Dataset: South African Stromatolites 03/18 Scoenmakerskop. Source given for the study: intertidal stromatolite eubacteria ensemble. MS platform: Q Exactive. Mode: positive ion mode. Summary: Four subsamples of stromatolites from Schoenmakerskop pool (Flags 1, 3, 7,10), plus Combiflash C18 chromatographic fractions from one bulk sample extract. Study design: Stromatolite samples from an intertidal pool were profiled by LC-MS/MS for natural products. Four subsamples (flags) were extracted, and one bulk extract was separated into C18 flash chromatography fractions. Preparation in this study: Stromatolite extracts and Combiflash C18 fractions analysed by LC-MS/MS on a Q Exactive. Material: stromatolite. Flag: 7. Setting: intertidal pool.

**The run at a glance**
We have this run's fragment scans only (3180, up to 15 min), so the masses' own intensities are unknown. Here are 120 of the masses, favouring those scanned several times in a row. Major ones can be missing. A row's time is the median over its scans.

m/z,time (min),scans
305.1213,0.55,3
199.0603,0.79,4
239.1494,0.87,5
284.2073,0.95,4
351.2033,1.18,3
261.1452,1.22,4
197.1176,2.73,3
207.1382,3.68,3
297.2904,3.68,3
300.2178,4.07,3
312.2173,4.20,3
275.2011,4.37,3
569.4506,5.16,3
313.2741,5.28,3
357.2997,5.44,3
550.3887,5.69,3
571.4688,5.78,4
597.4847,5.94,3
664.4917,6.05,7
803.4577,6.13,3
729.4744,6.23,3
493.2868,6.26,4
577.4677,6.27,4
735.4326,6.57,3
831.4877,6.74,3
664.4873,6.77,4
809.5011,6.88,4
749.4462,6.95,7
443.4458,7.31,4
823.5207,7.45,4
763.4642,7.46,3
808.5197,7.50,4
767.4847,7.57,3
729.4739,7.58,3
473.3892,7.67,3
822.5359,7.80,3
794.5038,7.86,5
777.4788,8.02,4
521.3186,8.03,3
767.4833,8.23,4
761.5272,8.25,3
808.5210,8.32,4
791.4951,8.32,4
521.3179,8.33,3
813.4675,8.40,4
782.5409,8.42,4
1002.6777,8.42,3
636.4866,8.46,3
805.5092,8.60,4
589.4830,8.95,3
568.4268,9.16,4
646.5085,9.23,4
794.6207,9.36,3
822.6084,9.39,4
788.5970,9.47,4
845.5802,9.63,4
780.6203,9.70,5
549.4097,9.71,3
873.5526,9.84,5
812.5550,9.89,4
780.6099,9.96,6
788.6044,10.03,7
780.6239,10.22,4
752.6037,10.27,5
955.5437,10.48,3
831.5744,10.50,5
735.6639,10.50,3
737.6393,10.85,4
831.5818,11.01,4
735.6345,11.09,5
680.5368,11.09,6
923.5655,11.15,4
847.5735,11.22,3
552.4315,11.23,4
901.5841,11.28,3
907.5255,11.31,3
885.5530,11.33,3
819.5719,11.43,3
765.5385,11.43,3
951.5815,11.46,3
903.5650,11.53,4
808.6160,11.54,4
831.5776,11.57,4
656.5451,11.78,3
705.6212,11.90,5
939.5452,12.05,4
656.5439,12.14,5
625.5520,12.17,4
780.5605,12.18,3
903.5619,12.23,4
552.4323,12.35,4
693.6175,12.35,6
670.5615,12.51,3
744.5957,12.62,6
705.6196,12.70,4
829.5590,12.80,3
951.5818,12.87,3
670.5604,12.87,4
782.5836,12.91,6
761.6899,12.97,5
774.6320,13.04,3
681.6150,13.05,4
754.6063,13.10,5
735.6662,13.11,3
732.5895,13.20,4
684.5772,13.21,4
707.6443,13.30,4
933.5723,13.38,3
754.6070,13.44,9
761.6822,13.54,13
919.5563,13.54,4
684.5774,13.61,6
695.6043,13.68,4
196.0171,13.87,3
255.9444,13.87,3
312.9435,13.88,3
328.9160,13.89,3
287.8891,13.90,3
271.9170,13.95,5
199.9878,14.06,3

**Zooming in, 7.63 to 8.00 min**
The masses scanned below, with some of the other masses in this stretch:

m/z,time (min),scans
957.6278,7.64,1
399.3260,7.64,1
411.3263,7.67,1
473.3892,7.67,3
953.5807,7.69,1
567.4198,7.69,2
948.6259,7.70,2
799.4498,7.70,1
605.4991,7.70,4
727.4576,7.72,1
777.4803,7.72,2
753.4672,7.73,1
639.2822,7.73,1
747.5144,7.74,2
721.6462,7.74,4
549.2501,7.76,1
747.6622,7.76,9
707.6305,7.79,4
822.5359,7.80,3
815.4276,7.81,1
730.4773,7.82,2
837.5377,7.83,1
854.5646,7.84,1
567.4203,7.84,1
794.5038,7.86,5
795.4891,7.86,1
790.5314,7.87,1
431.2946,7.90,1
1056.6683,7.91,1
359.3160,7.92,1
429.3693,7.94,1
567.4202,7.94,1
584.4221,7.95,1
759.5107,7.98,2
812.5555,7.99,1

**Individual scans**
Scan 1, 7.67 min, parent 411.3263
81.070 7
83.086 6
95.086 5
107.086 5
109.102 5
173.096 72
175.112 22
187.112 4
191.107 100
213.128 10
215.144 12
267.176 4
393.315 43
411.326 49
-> Composition C28H43O2+; not identified further. Class: Steroids and steroid derivatives.
Peak formulas, by exact mass:
81.070: C6H9+
83.086: C6H11+
95.086: C7H11+
107.086: C8H11+
109.102: C8H13+
173.096: C12H13O+
175.112: C12H15O+
187.112: C13H15O+
191.107: C12H15O2+
213.128: C15H17O+ loss of C13H26O
215.144: C15H19O+ loss of C13H24O
267.176: C19H23O+ loss of C9H20O
393.315: C28H41O+ loss of H2O
411.326: C28H43O2+ (precursor)

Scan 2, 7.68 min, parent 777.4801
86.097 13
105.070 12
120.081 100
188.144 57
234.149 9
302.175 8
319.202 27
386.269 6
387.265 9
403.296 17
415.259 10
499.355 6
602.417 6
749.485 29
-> Likely formula C44H64N4O8 ([M+H]+, ion C44H65N4O8+).
Peak formulas, by exact mass:
86.097: C5H12N+
105.070: C8H9+
120.081: C8H10N+
188.144: C13H18N+
234.149: C14H20NO2+
302.175: C18H24NO3+
319.202: C18H27N2O3+
386.269: C24H36NO3+
387.265: C23H35N2O3+
403.296: C24H39N2O3+
415.259: C24H35N2O4+
499.355: C30H47N2O4+
602.417: C34H56N3O6+ loss of C10H9NO2
749.485: C43H65N4O7+ loss of CO

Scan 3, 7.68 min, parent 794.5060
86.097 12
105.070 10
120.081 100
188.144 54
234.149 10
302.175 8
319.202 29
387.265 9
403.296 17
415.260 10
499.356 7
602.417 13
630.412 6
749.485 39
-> Likely formula C44H64N4O8 ([M+NH4]+, ion C44H68N5O8+).
Peak formulas, by exact mass:
86.097: C5H12N+
105.070: C8H9+
120.081: C8H10N+
188.144: C13H18N+
234.149: C14H20NO2+
302.175: C18H24NO3+
319.202: C18H27N2O3+
387.265: C23H35N2O3+
403.296: C24H39N2O3+
415.260: C24H35N2O4+
602.417: C34H56N3O6+ loss of C10H12N2O2
630.412: C35H56N3O7+ loss of C9H12N2O
749.485: C43H65N4O7+ loss of CH3NO

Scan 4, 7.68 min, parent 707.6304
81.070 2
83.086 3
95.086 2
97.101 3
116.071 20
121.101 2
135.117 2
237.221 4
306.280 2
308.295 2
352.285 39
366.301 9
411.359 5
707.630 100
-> Small ions: 116.071 C5H10NO2+, 97.101 C7H13+, 83.086 C6H11+. Tentative formulas, best first: C43H83N2O5+ 0.45.

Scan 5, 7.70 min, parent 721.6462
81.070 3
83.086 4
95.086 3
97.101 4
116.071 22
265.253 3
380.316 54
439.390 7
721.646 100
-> Small ions: 116.071 C5H10NO2+, 97.101 C7H13+, 95.086 C7H11+, 83.086 C6H11+. Tentative formulas, best first: C44H85N2O5+ 0.39.

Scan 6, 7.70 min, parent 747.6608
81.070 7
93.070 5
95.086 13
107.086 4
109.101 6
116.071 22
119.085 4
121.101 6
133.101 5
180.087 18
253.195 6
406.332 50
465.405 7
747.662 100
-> Small ions: 133.101 C10H13+, 121.101 C9H13+, 119.085 C9H11+, 116.071 C5H10NO2+, 109.101 C8H13+, 107.086 C8H11+, 95.086 C7H11+, 93.070 C7H9+, 81.070 C6H9+. Tentative formulas, best first: C46H87N2O5+ 0.35.

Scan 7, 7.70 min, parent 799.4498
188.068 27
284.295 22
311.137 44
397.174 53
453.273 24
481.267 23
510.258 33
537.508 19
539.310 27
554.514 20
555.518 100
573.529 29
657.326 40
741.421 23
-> No confident match or formula.

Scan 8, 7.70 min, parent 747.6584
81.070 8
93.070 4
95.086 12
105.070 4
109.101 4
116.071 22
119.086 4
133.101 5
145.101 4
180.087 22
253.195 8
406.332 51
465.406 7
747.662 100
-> Small ions: 145.101 C11H13+, 133.101 C10H13+, 119.086 C9H11+, 116.071 C5H10NO2+, 109.101 C8H13+, 105.070 C8H9+, 95.086 C7H11+, 93.070 C7H9+, 81.070 C6H9+.

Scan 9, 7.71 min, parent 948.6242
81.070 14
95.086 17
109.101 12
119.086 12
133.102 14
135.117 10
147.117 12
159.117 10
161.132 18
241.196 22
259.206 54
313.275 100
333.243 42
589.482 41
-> Small ions: 161.132 C12H17+, 159.117 C12H15+, 147.117 C11H15+, 135.117 C10H15+, 133.102 C10H13+, 119.086 C9H11+, 109.101 C8H13+, 95.086 C7H11+, 81.070 C6H9+.

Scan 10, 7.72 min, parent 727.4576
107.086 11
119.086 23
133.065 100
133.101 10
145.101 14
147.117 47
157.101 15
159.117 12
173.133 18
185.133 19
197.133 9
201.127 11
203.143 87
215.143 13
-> Likely formula C46H62O7 ([M+H]+, ion C46H63O7+). Class: Prenol lipids.
Peak formulas, by exact mass:
107.086: C8H11+
119.086: C9H11+
133.065: C9H9O+
133.101: C10H13+
145.101: C11H13+
147.117: C11H15+
157.101: C12H13+
159.117: C12H15+
173.133: C13H17+
185.133: C14H17+
197.133: C15H17+
201.127: C14H17O+
203.143: C14H19O+
215.143: C15H19O+

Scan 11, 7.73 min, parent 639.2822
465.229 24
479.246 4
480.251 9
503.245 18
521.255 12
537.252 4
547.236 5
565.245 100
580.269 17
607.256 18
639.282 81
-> Best ion formula, uncertain: C36H39N4O7+.
Peak formulas, by exact mass:
537.252: C32H33N4O4+ loss of C4H6O3
547.236: C33H31N4O4+ loss of C3H8O3
565.245: C33H33N4O5+ loss of C3H6O2
607.256: C35H35N4O6+ loss of CH4O
639.282: C36H39N4O7+ (precursor)

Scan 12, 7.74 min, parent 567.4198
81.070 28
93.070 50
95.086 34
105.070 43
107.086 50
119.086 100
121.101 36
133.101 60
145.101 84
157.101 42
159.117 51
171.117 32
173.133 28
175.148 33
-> Composition C40H55O2+; not identified further.
Peak formulas, by exact mass:
81.070: C6H9+
93.070: C7H9+
95.086: C7H11+
105.070: C8H9+
107.086: C8H11+
119.086: C9H11+
121.101: C9H13+
133.101: C10H13+
145.101: C11H13+
157.101: C12H13+
159.117: C12H15+
171.117: C13H15+
173.133: C13H17+
175.148: C13H19+

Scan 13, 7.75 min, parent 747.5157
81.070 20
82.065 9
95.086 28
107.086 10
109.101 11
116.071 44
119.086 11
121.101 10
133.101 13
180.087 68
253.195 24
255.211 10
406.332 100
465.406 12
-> Best ion formula, uncertain: C40H76O10P+. A better scan would help confirm this.

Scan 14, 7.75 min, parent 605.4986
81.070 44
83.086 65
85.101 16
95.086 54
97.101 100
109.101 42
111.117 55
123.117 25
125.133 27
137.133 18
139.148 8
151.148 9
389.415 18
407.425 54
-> [M+H]+ of C34H68O8; a weak lead is CC(O)CCCCCCCCCCCCCCCCCCCCCCCC(O)CCOC1OC(CO)C(O)C(O)C1O or something close to it.
Peak formulas, by exact mass:
81.070: C6H9+
83.086: C6H11+
85.101: C6H13+
95.086: C7H11+
97.101: C7H13+
109.101: C8H13+
111.117: C8H15+
123.117: C9H15+
125.133: C9H17+
137.133: C10H17+
139.148: C10H19+
151.148: C11H19+
407.425: C28H55O+ loss of C6H14O7

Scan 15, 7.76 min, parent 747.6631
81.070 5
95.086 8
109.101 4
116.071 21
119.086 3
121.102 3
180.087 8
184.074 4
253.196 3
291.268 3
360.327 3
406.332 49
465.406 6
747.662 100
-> Small ions: 121.102 C9H13+, 119.086 C9H11+, 116.071 C5H10NO2+, 109.101 C8H13+, 95.086 C7H11+, 81.070 C6H9+. Tentative formulas, best first: C46H87N2O5+ 0.24.

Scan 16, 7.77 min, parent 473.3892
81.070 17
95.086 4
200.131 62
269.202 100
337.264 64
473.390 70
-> Tentative formulas, best first: C33H49N2+ 0.87. Under C33H49N2+: assigned ions: 337.264 C23H33N2+, 269.202 C18H25N2+, 95.086 C7H11+, 81.070 C6H9+.

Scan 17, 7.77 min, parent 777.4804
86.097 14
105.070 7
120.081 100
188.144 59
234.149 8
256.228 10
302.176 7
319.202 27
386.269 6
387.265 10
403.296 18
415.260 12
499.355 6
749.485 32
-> Likely formula C44H64N4O8 ([M+H]+, ion C44H65N4O8+).
Peak formulas, by exact mass:
86.097: C5H12N+
105.070: C8H9+
120.081: C8H10N+
188.144: C13H18N+
234.149: C14H20NO2+
256.228: C15H30NO2+
302.176: C18H24NO3+
319.202: C18H27N2O3+
386.269: C24H36NO3+
387.265: C23H35N2O3+
403.296: C24H39N2O3+
415.260: C24H35N2O4+
749.485: C43H65N4O7+ loss of CO

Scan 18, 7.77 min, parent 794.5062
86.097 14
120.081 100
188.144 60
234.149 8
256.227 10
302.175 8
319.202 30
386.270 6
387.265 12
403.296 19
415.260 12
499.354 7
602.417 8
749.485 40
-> Likely formula C44H64N4O8 ([M+NH4]+, ion C44H68N5O8+).
Peak formulas, by exact mass:
86.097: C5H12N+
120.081: C8H10N+
188.144: C13H18N+
234.149: C14H20NO2+
256.227: C15H30NO2+
302.175: C18H24NO3+
319.202: C18H27N2O3+
386.270: C24H36NO3+
387.265: C23H35N2O3+
403.296: C24H39N2O3+
415.260: C24H35N2O4+
499.354: C30H47N2O4+
602.417: C34H56N3O6+ loss of C10H12N2O2
749.485: C43H65N4O7+ loss of CH3NO

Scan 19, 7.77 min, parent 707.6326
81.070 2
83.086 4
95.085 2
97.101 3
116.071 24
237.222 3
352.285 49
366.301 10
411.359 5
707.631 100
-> Small ions: 116.071 C5H10NO2+, 97.101 C7H13+, 83.086 C6H11+. Tentative formulas, best first: C43H83N2O5+ 0.12.

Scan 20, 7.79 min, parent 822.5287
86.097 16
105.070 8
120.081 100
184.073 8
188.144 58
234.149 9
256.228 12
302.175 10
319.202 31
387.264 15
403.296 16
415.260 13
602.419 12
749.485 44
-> Small ions: 120.081 C8H10N+, 105.070 C8H9+, 86.097 C5H12N+.

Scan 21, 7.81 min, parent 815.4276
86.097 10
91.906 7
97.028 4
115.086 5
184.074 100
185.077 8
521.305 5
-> Small ions: 115.086 C5H11N2O+, 86.097 C5H12N+.

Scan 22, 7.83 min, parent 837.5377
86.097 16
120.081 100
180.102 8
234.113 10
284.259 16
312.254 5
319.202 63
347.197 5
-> Best ion formula, uncertain: C47H73N4O9+.
Peak formulas, by exact mass:
86.097: C5H12N+
120.081: C8H10N+
180.102: C10H14NO2+
234.113: C13H16NO3+
284.259: C17H34NO2+
312.254: C18H34NO3+
319.202: C18H27N2O3+
347.197: C19H27N2O4+

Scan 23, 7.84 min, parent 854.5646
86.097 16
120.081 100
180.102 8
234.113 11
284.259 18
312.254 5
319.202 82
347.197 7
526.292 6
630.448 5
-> Likely formula C47H72N4O9 ([M+NH4]+, ion C47H76N5O9+).
Peak formulas, by exact mass:
86.097: C5H12N+
120.081: C8H10N+
180.102: C10H14NO2+
234.113: C13H16NO3+
284.259: C17H34NO2+
312.254: C18H34NO3+
319.202: C18H27N2O3+
347.197: C19H27N2O4+
526.292: C29H40N3O6+
630.448: C36H60N3O6+

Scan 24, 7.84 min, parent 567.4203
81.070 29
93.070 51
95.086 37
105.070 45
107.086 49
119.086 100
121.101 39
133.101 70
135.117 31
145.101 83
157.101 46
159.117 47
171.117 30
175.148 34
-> Composition C40H55O2+; not identified further. Class: Prenol lipids.
Peak formulas, by exact mass:
81.070: C6H9+
93.070: C7H9+
95.086: C7H11+
105.070: C8H9+
107.086: C8H11+
119.086: C9H11+
121.101: C9H13+
133.101: C10H13+
135.117: C10H15+
145.101: C11H13+
157.101: C12H13+
159.117: C12H15+
171.117: C13H15+
175.148: C13H19+

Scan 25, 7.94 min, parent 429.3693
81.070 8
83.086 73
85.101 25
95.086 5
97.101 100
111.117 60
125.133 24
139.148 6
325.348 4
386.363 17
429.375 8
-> Likely formula C24H48N2O4 ([M+H]+, ion C24H49N2O4+).
Peak formulas, by exact mass:
81.070: C6H9+
83.086: C6H11+
85.101: C6H13+
95.086: C7H11+
97.101: C7H13+
111.117: C8H15+
125.133: C9H17+
139.148: C10H19+
325.348: C22H45O+ loss of C2H4N2O3
386.363: C23H48NO3+ loss of HNCO
Chance of each structure for C24H48N2O4 [M+H]+:
13% NC(=O)OCCCCCCCCCCCCCCCCCCCCCCOC(N)=O (in silico)
87% none of these

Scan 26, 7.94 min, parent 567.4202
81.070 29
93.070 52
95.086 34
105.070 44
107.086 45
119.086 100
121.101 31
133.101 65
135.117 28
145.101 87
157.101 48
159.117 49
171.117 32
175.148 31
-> Composition C40H55O2+; not identified further.
Peak formulas, by exact mass:
81.070: C6H9+
93.070: C7H9+
95.086: C7H11+
105.070: C8H9+
107.086: C8H11+
119.086: C9H11+
121.101: C9H13+
133.101: C10H13+
135.117: C10H15+
145.101: C11H13+
157.101: C12H13+
159.117: C12H15+
171.117: C13H15+
175.148: C13H19+

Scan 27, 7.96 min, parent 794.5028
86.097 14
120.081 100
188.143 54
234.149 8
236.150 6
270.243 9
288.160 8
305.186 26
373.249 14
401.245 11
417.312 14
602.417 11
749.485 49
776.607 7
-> Small ions: 120.081 C8H10N+, 86.097 C5H12N+.

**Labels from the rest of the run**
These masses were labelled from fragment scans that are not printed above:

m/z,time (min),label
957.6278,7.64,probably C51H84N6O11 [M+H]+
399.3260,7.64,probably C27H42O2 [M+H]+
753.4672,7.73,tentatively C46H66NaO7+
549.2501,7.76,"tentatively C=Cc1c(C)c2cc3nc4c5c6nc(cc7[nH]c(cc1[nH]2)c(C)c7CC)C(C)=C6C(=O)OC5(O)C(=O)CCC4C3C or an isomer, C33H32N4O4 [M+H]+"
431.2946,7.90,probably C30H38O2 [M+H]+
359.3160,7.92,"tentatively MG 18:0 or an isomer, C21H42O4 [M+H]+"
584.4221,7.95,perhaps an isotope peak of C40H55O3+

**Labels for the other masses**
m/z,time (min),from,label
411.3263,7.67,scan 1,C28H43O2+
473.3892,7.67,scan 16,no label
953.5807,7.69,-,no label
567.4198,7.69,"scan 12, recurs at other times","C40H55O2+ (perhaps background, or a peak's tail)"
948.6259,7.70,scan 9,no label
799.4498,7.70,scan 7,no label
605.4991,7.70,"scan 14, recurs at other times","tentatively CC(O)CCCCCCCCCCCCCCCCCCCCCCCC(O)CCOC1OC(CO)C(O)C(O)C1O or an isomer, C34H68O8 [M+H]+ (perhaps background, or a peak's tail)"
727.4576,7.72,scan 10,probably C46H62O7 [M+H]+
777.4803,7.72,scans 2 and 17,probably C44H64N4O8 [M+H]+
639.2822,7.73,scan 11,tentatively C36H39N4O7+
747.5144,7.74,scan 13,tentatively C40H76O10P+
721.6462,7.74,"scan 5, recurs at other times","no label (perhaps background, or a peak's tail)"
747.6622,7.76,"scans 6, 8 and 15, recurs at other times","no label (perhaps background, or a peak's tail)"
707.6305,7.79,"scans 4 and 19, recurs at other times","no label (perhaps background, or a peak's tail)"
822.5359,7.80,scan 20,no label
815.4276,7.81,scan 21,no label
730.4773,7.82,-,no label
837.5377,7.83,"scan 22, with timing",probably [M+H]+ of the molecule that gives 854.5646 (C47H72N4O9)
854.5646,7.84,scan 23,probably C47H72N4O9 [M+NH4]+
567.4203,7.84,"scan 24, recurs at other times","C40H55O2+ (perhaps background, or a peak's tail)"
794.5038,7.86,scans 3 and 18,probably C44H64N4O8 [M+NH4]+
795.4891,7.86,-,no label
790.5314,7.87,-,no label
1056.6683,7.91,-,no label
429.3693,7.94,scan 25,probably C24H48N2O4 [M+H]+
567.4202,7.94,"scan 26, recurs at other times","C40H55O2+ (perhaps background, or a peak's tail)"
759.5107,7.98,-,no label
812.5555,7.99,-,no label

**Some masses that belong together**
- At 7.84 min, 2 masses probably come from one molecule, C47H72N4O9: 854.5646 [M+NH4]+ and 837.5377 [M+H]+.